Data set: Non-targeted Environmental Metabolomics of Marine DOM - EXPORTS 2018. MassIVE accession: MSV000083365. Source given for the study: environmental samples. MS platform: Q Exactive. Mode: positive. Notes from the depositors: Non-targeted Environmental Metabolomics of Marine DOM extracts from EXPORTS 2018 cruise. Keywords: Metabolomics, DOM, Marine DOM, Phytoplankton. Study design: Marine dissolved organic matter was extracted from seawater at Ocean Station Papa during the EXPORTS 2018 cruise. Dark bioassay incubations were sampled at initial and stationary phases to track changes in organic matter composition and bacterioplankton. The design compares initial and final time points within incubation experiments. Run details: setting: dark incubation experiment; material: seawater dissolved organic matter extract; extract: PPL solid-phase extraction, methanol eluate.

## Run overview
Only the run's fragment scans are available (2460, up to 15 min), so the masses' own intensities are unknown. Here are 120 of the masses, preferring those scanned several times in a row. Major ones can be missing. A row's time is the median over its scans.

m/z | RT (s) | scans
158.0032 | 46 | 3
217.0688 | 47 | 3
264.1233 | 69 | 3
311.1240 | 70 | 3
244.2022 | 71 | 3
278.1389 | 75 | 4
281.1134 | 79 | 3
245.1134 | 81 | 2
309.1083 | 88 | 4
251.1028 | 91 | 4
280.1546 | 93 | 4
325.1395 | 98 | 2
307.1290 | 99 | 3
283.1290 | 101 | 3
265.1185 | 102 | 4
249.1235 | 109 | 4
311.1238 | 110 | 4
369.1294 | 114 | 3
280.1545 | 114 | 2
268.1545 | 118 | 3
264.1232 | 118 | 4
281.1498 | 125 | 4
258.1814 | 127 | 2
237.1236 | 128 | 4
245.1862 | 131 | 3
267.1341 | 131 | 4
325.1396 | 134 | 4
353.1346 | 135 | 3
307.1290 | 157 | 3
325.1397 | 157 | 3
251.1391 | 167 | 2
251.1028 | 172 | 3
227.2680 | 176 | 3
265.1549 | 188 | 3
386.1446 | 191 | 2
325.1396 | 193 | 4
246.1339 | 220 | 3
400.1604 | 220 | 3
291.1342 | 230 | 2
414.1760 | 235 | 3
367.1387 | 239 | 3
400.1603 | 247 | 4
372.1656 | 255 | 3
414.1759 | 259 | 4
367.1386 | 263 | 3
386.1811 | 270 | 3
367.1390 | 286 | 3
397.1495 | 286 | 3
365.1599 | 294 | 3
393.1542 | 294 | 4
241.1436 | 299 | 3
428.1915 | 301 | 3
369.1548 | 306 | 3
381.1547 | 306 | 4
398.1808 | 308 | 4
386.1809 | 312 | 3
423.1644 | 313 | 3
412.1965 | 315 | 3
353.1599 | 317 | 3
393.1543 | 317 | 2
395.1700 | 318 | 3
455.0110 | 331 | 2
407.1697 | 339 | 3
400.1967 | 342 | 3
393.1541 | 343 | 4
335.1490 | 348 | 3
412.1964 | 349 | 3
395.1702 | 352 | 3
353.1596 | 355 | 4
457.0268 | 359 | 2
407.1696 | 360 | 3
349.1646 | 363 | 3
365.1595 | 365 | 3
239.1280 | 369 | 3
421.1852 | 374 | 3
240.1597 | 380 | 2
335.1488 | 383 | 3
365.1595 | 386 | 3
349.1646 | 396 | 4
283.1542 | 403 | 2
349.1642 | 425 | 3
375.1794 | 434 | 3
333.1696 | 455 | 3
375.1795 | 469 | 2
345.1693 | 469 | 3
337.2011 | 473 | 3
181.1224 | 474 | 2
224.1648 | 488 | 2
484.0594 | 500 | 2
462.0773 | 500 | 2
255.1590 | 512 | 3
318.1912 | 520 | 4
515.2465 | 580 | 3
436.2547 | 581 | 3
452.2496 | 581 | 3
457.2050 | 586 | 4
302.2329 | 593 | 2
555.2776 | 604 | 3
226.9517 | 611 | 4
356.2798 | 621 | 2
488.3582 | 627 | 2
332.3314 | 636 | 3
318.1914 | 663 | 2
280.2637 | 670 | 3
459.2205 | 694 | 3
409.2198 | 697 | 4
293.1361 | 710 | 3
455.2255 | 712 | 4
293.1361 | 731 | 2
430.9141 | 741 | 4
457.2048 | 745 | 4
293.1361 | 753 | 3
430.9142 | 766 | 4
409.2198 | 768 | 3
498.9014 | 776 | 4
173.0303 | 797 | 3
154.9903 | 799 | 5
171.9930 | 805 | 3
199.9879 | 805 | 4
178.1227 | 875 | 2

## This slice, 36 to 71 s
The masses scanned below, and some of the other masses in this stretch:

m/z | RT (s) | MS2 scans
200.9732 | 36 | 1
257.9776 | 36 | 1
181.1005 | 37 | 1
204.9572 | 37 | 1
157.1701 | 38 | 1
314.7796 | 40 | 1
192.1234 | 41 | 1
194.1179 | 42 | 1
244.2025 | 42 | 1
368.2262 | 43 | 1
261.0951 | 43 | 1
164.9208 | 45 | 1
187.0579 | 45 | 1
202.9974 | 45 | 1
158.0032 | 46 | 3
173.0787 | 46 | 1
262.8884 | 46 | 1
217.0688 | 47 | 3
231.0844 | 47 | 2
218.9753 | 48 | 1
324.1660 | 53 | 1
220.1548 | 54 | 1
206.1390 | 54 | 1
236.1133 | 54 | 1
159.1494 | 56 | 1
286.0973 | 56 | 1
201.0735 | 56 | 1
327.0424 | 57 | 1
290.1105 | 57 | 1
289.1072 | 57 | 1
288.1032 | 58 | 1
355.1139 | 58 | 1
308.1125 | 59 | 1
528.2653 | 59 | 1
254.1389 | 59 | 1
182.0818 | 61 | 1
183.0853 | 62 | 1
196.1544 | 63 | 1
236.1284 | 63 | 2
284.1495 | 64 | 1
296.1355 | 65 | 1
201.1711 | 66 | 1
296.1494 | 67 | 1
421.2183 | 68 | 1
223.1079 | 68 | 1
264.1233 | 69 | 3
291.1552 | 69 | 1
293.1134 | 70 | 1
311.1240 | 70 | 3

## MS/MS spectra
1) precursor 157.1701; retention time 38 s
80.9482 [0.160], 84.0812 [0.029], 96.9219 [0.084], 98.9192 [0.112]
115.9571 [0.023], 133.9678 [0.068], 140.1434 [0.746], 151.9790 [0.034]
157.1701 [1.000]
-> Likely formula C9H20N2 ([M+H]+, ion C9H21N2+). (p = 0.85).
Fragment ions: 157.1701 C9H21N2+ (precursor); 140.1434 C9H18N+ loss of NH3

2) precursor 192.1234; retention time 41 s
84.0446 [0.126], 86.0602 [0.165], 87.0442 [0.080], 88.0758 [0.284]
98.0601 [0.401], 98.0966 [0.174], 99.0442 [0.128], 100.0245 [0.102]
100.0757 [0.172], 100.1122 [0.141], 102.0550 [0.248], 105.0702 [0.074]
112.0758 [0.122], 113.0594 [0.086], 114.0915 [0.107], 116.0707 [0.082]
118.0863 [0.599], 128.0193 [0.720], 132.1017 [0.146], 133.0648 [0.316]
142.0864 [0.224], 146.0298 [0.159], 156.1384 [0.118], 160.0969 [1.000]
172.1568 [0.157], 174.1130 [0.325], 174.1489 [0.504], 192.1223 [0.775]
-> Likely formula C8H17NO4 ([M+H]+, ion C8H18NO4+). (p = 0.92).
Fragment ions: 192.1223 C8H18NO4+ (precursor); 174.1130 C8H16NO3+ loss of H2O; 160.0969 C7H14NO3+ loss of CH4O; 142.0864 C7H12NO2+; 132.1017 C6H14NO2+ loss of C2H4O2; 118.0863 C5H12NO2+ loss of C3H6O2; 116.0707 C5H10NO2+ loss of C3H8O2; 114.0915 C6H12NO+ loss of C2H6O3; 113.0594 C6H9O2+; 112.0758 C6H10NO+; 102.0550 C4H8NO2+ loss of C4H10O2; 100.1122 C6H14N+ loss of C2H4O4; 100.0757 C5H10NO+ loss of C3H8O3; 99.0442 C5H7O2+; 98.0966 C6H12N+ loss of C2H6O4; 98.0601 C5H8NO+; 88.0758 C4H10NO+ loss of C4H8O3; 87.0442 C4H7O2+ loss of C4H11NO2; 86.0602 C4H8NO+ loss of C4H10O3; 84.0446 C4H6NO+

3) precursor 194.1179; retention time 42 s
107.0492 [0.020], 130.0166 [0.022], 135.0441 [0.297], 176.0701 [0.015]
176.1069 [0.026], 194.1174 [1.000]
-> Ion formula C11H16NO2+; adduct and structure open. (p = 1.00).
Fragment ions: 194.1174 C11H16NO2+ (precursor); 176.1069 C11H14NO+ loss of H2O; 135.0441 C8H7O2+ loss of C3H9N; 107.0492 C7H7O+ loss of C4H9NO

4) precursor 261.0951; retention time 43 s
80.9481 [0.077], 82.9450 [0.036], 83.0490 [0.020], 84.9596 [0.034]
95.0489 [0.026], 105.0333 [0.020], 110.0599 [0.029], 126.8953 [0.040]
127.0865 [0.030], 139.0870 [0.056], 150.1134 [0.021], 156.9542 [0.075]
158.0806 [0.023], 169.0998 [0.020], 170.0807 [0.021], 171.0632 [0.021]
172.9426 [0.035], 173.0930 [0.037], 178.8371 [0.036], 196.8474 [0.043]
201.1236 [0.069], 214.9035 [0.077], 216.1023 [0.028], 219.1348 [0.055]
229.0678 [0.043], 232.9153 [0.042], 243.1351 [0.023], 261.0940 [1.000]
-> Losses from the precursor: CH4O to 229.0678. Fragments with one fitting formula: 139.0870 C7H11N2O+, 127.0865 C6H11N2O+, 110.0599 C6H8NO+, 95.0489 C6H7O+, 83.0490 C5H7O+.

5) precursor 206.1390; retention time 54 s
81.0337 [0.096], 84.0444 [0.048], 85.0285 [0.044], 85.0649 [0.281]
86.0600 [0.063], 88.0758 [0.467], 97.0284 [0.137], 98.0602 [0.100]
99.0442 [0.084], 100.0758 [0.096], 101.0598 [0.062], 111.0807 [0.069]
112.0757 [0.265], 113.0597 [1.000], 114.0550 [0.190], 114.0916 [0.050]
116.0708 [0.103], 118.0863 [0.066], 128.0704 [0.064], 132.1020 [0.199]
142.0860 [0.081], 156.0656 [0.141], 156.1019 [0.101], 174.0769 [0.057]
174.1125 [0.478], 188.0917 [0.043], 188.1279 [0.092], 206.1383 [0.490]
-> Ion formula C9H20NO4+; adduct and structure open. (p = 1.00).
Fragment ions: 206.1383 C9H20NO4+ (precursor); 188.1279 C9H18NO3+ loss of H2O; 174.1125 C8H16NO3+ loss of CH4O; 156.1019 C8H14NO2+; 142.0860 C7H12NO2+; 132.1020 C6H14NO2+ loss of C3H6O2; 128.0704 C6H10NO2+; 118.0863 C5H12NO2+ loss of C4H8O2; 116.0708 C5H10NO2+ loss of C4H10O2; 114.0916 C6H12NO+ loss of C3H8O3; 113.0597 C6H9O2+; 112.0757 C6H10NO+; 111.0807 C7H11O+; 101.0598 C5H9O2+ loss of C4H11NO2; 100.0758 C5H10NO+ loss of C4H10O3; 99.0442 C5H7O2+; 98.0602 C5H8NO+; 97.0284 C5H5O2+; 88.0758 C4H10NO+ loss of C5H10O3; 86.0600 C4H8NO+ loss of C5H12O3; 85.0649 C5H9O+ loss of C4H11NO3; 85.0285 C4H5O2+; 84.0444 C4H6NO+; 81.0337 C5H5O+

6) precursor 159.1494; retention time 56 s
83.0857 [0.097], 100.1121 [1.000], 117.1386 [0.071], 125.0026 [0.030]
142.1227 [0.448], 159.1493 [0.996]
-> [M+H]+ of C8H18N2O, probably N-(6-aminohexyl)acetamide, CC(=O)NCCCCCCN. (p = 0.74).
Candidates for C8H18N2O [M+H]+, with the chance of each: N-(6-aminohexyl)acetamide, CC(=O)NCCCCCCN, p=74%; other, p=26%
Fragment ions: 159.1493 C8H19N2O+ (precursor); 142.1227 C8H16NO+ loss of NH3; 117.1386 C6H17N2+ loss of C2H2O; 100.1121 C6H14N+ (*CCCCCCN); 83.0857 C6H11+ loss of C2H8N2O

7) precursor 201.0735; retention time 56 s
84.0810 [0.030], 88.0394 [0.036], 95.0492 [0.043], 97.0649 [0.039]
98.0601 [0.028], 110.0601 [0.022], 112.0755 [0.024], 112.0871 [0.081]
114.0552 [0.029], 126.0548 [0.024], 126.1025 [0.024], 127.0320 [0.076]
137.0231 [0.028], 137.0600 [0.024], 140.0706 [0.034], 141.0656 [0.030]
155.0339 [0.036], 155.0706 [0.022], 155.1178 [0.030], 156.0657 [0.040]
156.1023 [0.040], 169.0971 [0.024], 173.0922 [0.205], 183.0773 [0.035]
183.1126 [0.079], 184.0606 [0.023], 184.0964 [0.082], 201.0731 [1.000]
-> Fragments with one fitting formula: 156.0657 C7H10NO3+, 155.0339 C7H7O4+, 141.0656 C6H9N2O2+, 126.0548 C6H8NO2+, 110.0601 C6H8NO+, 98.0601 C5H8NO+.

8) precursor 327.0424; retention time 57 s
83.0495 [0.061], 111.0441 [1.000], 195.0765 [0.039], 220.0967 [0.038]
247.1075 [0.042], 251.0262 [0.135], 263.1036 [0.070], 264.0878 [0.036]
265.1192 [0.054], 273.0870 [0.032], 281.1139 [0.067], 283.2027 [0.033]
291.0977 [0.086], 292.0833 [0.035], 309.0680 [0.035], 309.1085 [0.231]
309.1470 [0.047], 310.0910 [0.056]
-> Fragments with one fitting formula: 111.0441 C6H7O2+, 83.0495 C5H7O+.

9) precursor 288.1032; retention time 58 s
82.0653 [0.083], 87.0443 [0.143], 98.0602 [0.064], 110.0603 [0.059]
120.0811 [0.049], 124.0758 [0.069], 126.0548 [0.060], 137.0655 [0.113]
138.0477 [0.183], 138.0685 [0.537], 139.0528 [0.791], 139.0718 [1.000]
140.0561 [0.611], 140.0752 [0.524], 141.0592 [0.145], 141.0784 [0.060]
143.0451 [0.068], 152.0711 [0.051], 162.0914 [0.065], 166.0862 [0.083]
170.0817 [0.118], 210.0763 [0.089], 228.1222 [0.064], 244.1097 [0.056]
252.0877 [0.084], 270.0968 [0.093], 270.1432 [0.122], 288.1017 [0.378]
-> Fragments with one fitting formula: 170.0817 C8H12NO3+, 152.0711 C8H10NO2+, 143.0451 C5H7N2O3+, 126.0548 C6H8NO2+, 124.0758 C7H10NO+, 110.0603 C6H8NO+, 98.0602 C5H8NO+, 87.0443 C4H7O2+, 82.0653 C5H8N+.

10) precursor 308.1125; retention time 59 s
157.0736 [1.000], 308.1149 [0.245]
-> Level 4: C15H17NO6 | [M+H]+.

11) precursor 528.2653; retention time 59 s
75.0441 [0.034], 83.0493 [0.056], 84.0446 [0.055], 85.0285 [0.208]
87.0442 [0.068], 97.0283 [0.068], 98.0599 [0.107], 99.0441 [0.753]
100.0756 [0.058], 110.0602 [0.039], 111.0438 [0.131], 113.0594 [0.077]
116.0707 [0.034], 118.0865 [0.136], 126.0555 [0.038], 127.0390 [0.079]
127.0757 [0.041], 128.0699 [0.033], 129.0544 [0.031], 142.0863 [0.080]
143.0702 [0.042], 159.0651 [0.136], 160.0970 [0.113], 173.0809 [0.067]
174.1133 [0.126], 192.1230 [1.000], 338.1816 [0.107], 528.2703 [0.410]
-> Ion formula C22H42NO13+; adduct and structure open. (p = 0.99).
Fragment ions: 528.2703 C22H42NO13+ (precursor); 338.1816 C14H28NO8+ loss of C8H14O5; 192.1230 C8H18NO4+; 174.1133 C8H16NO3+; 173.0809 C8H13O4+; 160.0970 C7H14NO3+; 159.0651 C7H11O4+; 143.0702 C7H11O3+; 142.0863 C7H12NO2+; 127.0757 C7H11O2+; 127.0390 C6H7O3+; 118.0865 C5H12NO2+; 113.0594 C6H9O2+; 111.0438 C6H7O2+; 100.0756 C5H10NO+; 99.0441 C5H7O2+; 98.0599 C5H8NO+; 97.0283 C5H5O2+; 87.0442 C4H7O2+; 85.0285 C4H5O2+; 84.0446 C4H6NO+; 83.0493 C5H7O+

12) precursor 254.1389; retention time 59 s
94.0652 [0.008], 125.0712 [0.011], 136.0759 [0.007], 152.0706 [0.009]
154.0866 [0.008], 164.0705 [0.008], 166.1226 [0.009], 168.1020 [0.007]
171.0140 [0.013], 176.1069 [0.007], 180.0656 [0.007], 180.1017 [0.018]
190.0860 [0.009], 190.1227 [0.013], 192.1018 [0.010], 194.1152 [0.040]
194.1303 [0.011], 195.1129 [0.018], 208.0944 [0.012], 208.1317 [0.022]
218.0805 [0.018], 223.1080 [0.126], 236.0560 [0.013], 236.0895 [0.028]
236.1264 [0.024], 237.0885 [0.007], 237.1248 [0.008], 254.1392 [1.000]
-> Ion formula C13H20NO4+; adduct and structure open. This ion alone may not settle the call.

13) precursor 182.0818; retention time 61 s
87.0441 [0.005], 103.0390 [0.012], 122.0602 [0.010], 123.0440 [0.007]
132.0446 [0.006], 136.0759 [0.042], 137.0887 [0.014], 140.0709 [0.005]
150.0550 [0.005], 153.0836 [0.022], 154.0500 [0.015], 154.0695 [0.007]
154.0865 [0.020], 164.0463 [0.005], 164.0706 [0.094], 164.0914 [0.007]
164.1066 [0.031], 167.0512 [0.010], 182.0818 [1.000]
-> Best ion formula, uncertain: C9H12NO3+. A better scan would help confirm this. (p = 0.64).
Candidates for C9H11NO3 [M+H]+, with the chance of each: Tyrosine, NC(Cc1ccc(O)cc1)C(=O)O, p=43%; other, p=57%
Fragment ions: 182.0818 C9H12NO3+ (precursor); 164.0706 C9H10NO2+ loss of H2O; 154.0865 C8H12NO2+ loss of CO; 154.0500 C7H8NO3+ loss of C2H4; 150.0550 C8H8NO2+ loss of CH4O; 140.0709 C7H10NO2+ loss of C2H2O; 136.0759 C8H10NO+ loss of CH2O2; 132.0446 C8H6NO+; 123.0440 C7H7O2+ loss of C2H5NO; 122.0602 C7H8NO+ loss of C2H4O2; 103.0390 C4H7O3+ loss of C5H5N; 87.0441 C4H7O2+ loss of C5H5NO

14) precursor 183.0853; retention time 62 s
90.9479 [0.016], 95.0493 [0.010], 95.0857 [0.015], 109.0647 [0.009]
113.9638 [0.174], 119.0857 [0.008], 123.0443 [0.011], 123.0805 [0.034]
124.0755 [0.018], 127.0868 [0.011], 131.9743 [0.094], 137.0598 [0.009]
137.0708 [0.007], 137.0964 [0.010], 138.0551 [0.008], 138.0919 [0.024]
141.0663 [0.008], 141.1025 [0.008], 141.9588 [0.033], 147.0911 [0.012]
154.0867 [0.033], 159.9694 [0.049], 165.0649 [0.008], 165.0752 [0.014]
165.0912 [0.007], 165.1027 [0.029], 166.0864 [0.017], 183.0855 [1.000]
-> Fragments with one fitting formula: 137.0964 C9H13O+, 95.0857 C7H11+, 95.0493 C6H7O+.

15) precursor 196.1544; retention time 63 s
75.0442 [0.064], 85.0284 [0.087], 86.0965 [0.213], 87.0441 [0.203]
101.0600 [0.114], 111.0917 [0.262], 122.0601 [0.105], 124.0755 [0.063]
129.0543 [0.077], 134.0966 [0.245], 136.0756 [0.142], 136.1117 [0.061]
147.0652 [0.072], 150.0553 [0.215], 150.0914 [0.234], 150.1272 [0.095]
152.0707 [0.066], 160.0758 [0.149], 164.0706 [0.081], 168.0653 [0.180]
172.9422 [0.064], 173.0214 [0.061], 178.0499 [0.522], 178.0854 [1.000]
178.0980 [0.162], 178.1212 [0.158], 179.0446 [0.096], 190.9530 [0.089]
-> Best ion formula, uncertain: C8H22NO4+. This spectrum alone may not be enough to confirm it.

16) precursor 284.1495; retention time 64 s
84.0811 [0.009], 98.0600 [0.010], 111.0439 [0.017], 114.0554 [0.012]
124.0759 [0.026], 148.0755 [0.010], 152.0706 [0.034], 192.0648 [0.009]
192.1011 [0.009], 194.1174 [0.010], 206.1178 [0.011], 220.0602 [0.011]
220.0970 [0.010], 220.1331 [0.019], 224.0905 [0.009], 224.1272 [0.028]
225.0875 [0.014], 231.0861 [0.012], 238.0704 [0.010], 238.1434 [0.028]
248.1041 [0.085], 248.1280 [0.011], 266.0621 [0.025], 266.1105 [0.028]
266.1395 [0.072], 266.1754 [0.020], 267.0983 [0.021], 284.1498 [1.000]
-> Ion formula C14H22NO5+; adduct and structure open. This ion alone may not settle the call. (p = 0.97).
Fragment ions: 284.1498 C14H22NO5+ (precursor); 266.1395 C14H20NO4+ loss of H2O; 248.1280 C14H18NO3+ loss of 2 H2O; 248.1041 C14H16O4+•; 238.1434 C13H20NO3+ loss of CH2O2; 220.1331 C13H18NO2+ loss of CH2O2 + H2O; 220.0970 C12H14NO3+; 206.1178 C12H16NO2+ loss of C2H6O3; 194.1174 C11H16NO2+ loss of C3H6O3; 192.1011 C11H14NO2+ loss of C3H8O3; 152.0706 C8H10NO2+ loss of C6H12O3; 148.0755 C9H10NO+ loss of C5H12O4; 124.0759 C7H10NO+ loss of C7H12O4; 114.0554 C5H8NO2+ loss of C9H14O3; 111.0439 C6H7O2+ loss of C8H15NO3; 98.0600 C5H8NO+ loss of C9H14O4; 84.0811 C5H10N+

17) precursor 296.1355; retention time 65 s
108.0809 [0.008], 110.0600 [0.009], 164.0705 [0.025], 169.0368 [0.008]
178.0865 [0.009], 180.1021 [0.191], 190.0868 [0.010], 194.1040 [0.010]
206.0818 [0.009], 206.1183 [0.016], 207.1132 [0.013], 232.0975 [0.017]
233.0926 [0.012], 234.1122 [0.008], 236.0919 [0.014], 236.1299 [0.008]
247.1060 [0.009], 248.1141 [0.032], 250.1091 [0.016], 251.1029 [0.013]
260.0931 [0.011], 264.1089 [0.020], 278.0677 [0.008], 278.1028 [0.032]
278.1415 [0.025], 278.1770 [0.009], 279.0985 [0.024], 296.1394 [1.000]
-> Losses from the precursor: CH4O to 264.1089.

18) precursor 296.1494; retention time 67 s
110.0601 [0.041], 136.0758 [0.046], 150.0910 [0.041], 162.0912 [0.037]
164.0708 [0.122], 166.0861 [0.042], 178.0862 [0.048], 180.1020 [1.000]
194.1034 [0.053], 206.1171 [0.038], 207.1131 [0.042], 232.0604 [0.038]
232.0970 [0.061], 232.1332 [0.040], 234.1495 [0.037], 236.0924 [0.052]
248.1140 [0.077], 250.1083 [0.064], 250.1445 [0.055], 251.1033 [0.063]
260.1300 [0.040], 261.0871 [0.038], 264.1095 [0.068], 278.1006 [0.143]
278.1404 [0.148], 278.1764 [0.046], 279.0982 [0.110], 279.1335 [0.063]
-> Tentative formulas, best first: C15H22NO5+, score 0.90. Top candidate: [M+H]+ of C15H21NO5. Under C15H22NO5+: assigned ions: 250.1445 C14H20NO3+, 250.1083 C13H16NO4+, 236.0924 C12H14NO4+, 232.1332 C14H18NO2+, 232.0970 C13H14NO3+, 180.1020 C10H14NO2+, 178.0862 C10H12NO2+, 166.0861 C9H12NO2+, 164.0708 C9H10NO2+, 150.0910 C9H12NO+, 136.0758 C8H10NO+, 110.0601 C6H8NO+.

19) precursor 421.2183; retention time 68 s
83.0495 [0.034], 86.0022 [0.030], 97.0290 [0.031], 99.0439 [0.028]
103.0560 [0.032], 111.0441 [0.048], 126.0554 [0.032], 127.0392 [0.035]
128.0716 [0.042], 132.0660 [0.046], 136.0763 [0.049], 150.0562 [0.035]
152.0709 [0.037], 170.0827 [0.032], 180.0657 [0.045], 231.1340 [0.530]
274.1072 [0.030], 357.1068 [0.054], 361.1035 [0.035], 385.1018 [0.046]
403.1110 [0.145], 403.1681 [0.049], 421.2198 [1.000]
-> Fragments with one fitting formula: 152.0709 C8H10NO2+, 132.0660 C5H10NO3+, 127.0392 C6H7O3+, 126.0554 C6H8NO2+, 111.0441 C6H7O2+, 99.0439 C5H7O2+, 83.0495 C5H7O+. Tentative formulas, best first: C18H33N2O9+, score 0.19.

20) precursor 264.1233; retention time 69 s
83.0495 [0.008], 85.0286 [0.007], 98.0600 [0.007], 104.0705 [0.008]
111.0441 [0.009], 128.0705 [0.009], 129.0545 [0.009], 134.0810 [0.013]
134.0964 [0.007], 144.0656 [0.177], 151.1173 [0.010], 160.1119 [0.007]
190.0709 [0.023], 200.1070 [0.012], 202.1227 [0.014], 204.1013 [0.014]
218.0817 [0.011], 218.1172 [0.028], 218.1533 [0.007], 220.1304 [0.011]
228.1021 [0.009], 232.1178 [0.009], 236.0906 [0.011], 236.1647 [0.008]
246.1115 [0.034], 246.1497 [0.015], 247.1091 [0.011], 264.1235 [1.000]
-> Likely formula C14H17NO4 ([M+H]+, ion C14H18NO4+). (p = 0.74).
Candidates for C14H17NO4 [M+H]+, with the chance of each: 2-morpholin-4-yl-4-oxo-4-phenylbutanoic acid, O=C(CC(C(=O)O)N1CCOCC1)c1ccccc1, p=30%; other, p=70%
Fragment ions: 264.1235 C14H18NO4+ (precursor); 228.1021 C14H14NO2+ loss of 2 H2O; 218.1172 C13H16NO2+ loss of CH2O2; 218.0817 C12H12NO3+ loss of C2H6O; 204.1013 C12H14NO2+ loss of C2H4O2; 202.1227 C13H16NO+ loss of CH2O3; 200.1070 C13H14NO+ loss of CH2O2 + H2O; 160.1119 C11H14N+ loss of C3H4O4; 144.0656 C6H10NO3+ loss of C8H8O; 134.0810 C5H12NO3+ loss of C9H6O; 129.0545 C6H9O3+ loss of C8H9NO; 128.0705 C6H10NO2+ loss of C8H8O2; 111.0441 C6H7O2+ loss of C8H11NO2; 104.0705 C4H10NO2+ loss of C10H8O2; 85.0286 C4H5O2+ loss of C10H13NO2; 83.0495 C5H7O+ loss of C9H11NO3

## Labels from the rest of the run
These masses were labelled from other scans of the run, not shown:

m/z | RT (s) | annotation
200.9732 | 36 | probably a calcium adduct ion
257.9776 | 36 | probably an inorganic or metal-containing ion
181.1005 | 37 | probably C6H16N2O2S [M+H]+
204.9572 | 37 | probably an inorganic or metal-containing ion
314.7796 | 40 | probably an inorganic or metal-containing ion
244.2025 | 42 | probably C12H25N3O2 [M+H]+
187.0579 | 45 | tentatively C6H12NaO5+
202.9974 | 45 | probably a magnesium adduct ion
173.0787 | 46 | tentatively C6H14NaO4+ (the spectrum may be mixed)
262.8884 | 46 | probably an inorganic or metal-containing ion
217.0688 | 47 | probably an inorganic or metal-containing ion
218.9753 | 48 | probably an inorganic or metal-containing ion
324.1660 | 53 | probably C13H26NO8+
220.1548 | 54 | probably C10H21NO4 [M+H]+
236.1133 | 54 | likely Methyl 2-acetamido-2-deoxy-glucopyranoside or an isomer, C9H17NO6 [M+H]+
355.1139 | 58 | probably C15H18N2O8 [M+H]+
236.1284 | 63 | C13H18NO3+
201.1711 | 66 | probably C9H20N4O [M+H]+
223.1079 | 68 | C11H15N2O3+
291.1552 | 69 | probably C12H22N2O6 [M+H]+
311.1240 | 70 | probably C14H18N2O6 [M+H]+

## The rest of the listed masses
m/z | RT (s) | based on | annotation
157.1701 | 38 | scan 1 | probably C9H20N2 [M+H]+
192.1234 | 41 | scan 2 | probably C8H17NO4 [M+H]+
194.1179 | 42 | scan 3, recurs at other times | C11H16NO2+ (perhaps background, or a peak's tail)
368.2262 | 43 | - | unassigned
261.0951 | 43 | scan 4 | unassigned
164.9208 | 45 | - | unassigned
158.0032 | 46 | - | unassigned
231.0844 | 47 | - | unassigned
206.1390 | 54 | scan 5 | C9H20NO4+
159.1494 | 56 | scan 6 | likely N-(6-aminohexyl)acetamide, C8H18N2O [M+H]+
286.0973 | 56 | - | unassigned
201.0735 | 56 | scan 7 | unassigned
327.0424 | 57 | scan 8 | unassigned
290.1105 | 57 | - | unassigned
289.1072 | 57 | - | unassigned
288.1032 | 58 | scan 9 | unassigned
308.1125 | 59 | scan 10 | probably C15H17NO6 [M+H]+
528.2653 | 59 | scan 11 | C22H42NO13+
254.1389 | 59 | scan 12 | probably C13H20NO4+
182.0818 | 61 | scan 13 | tentatively C9H12NO3+
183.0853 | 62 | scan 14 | unassigned
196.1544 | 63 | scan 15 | tentatively C8H22NO4+
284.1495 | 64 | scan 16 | probably C14H22NO5+
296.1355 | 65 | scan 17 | unassigned
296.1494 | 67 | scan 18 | unassigned
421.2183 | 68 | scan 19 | unassigned
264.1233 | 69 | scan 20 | probably C14H17NO4 [M+H]+
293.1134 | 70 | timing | probably [M+H-H2O]+ of the molecule that gives 311.1240 (C14H18N2O6)

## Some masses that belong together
- At 70 s, 2 masses probably come from one molecule, C14H18N2O6: 311.1240 [M+H]+ and 293.1134 [M+H-H2O]+.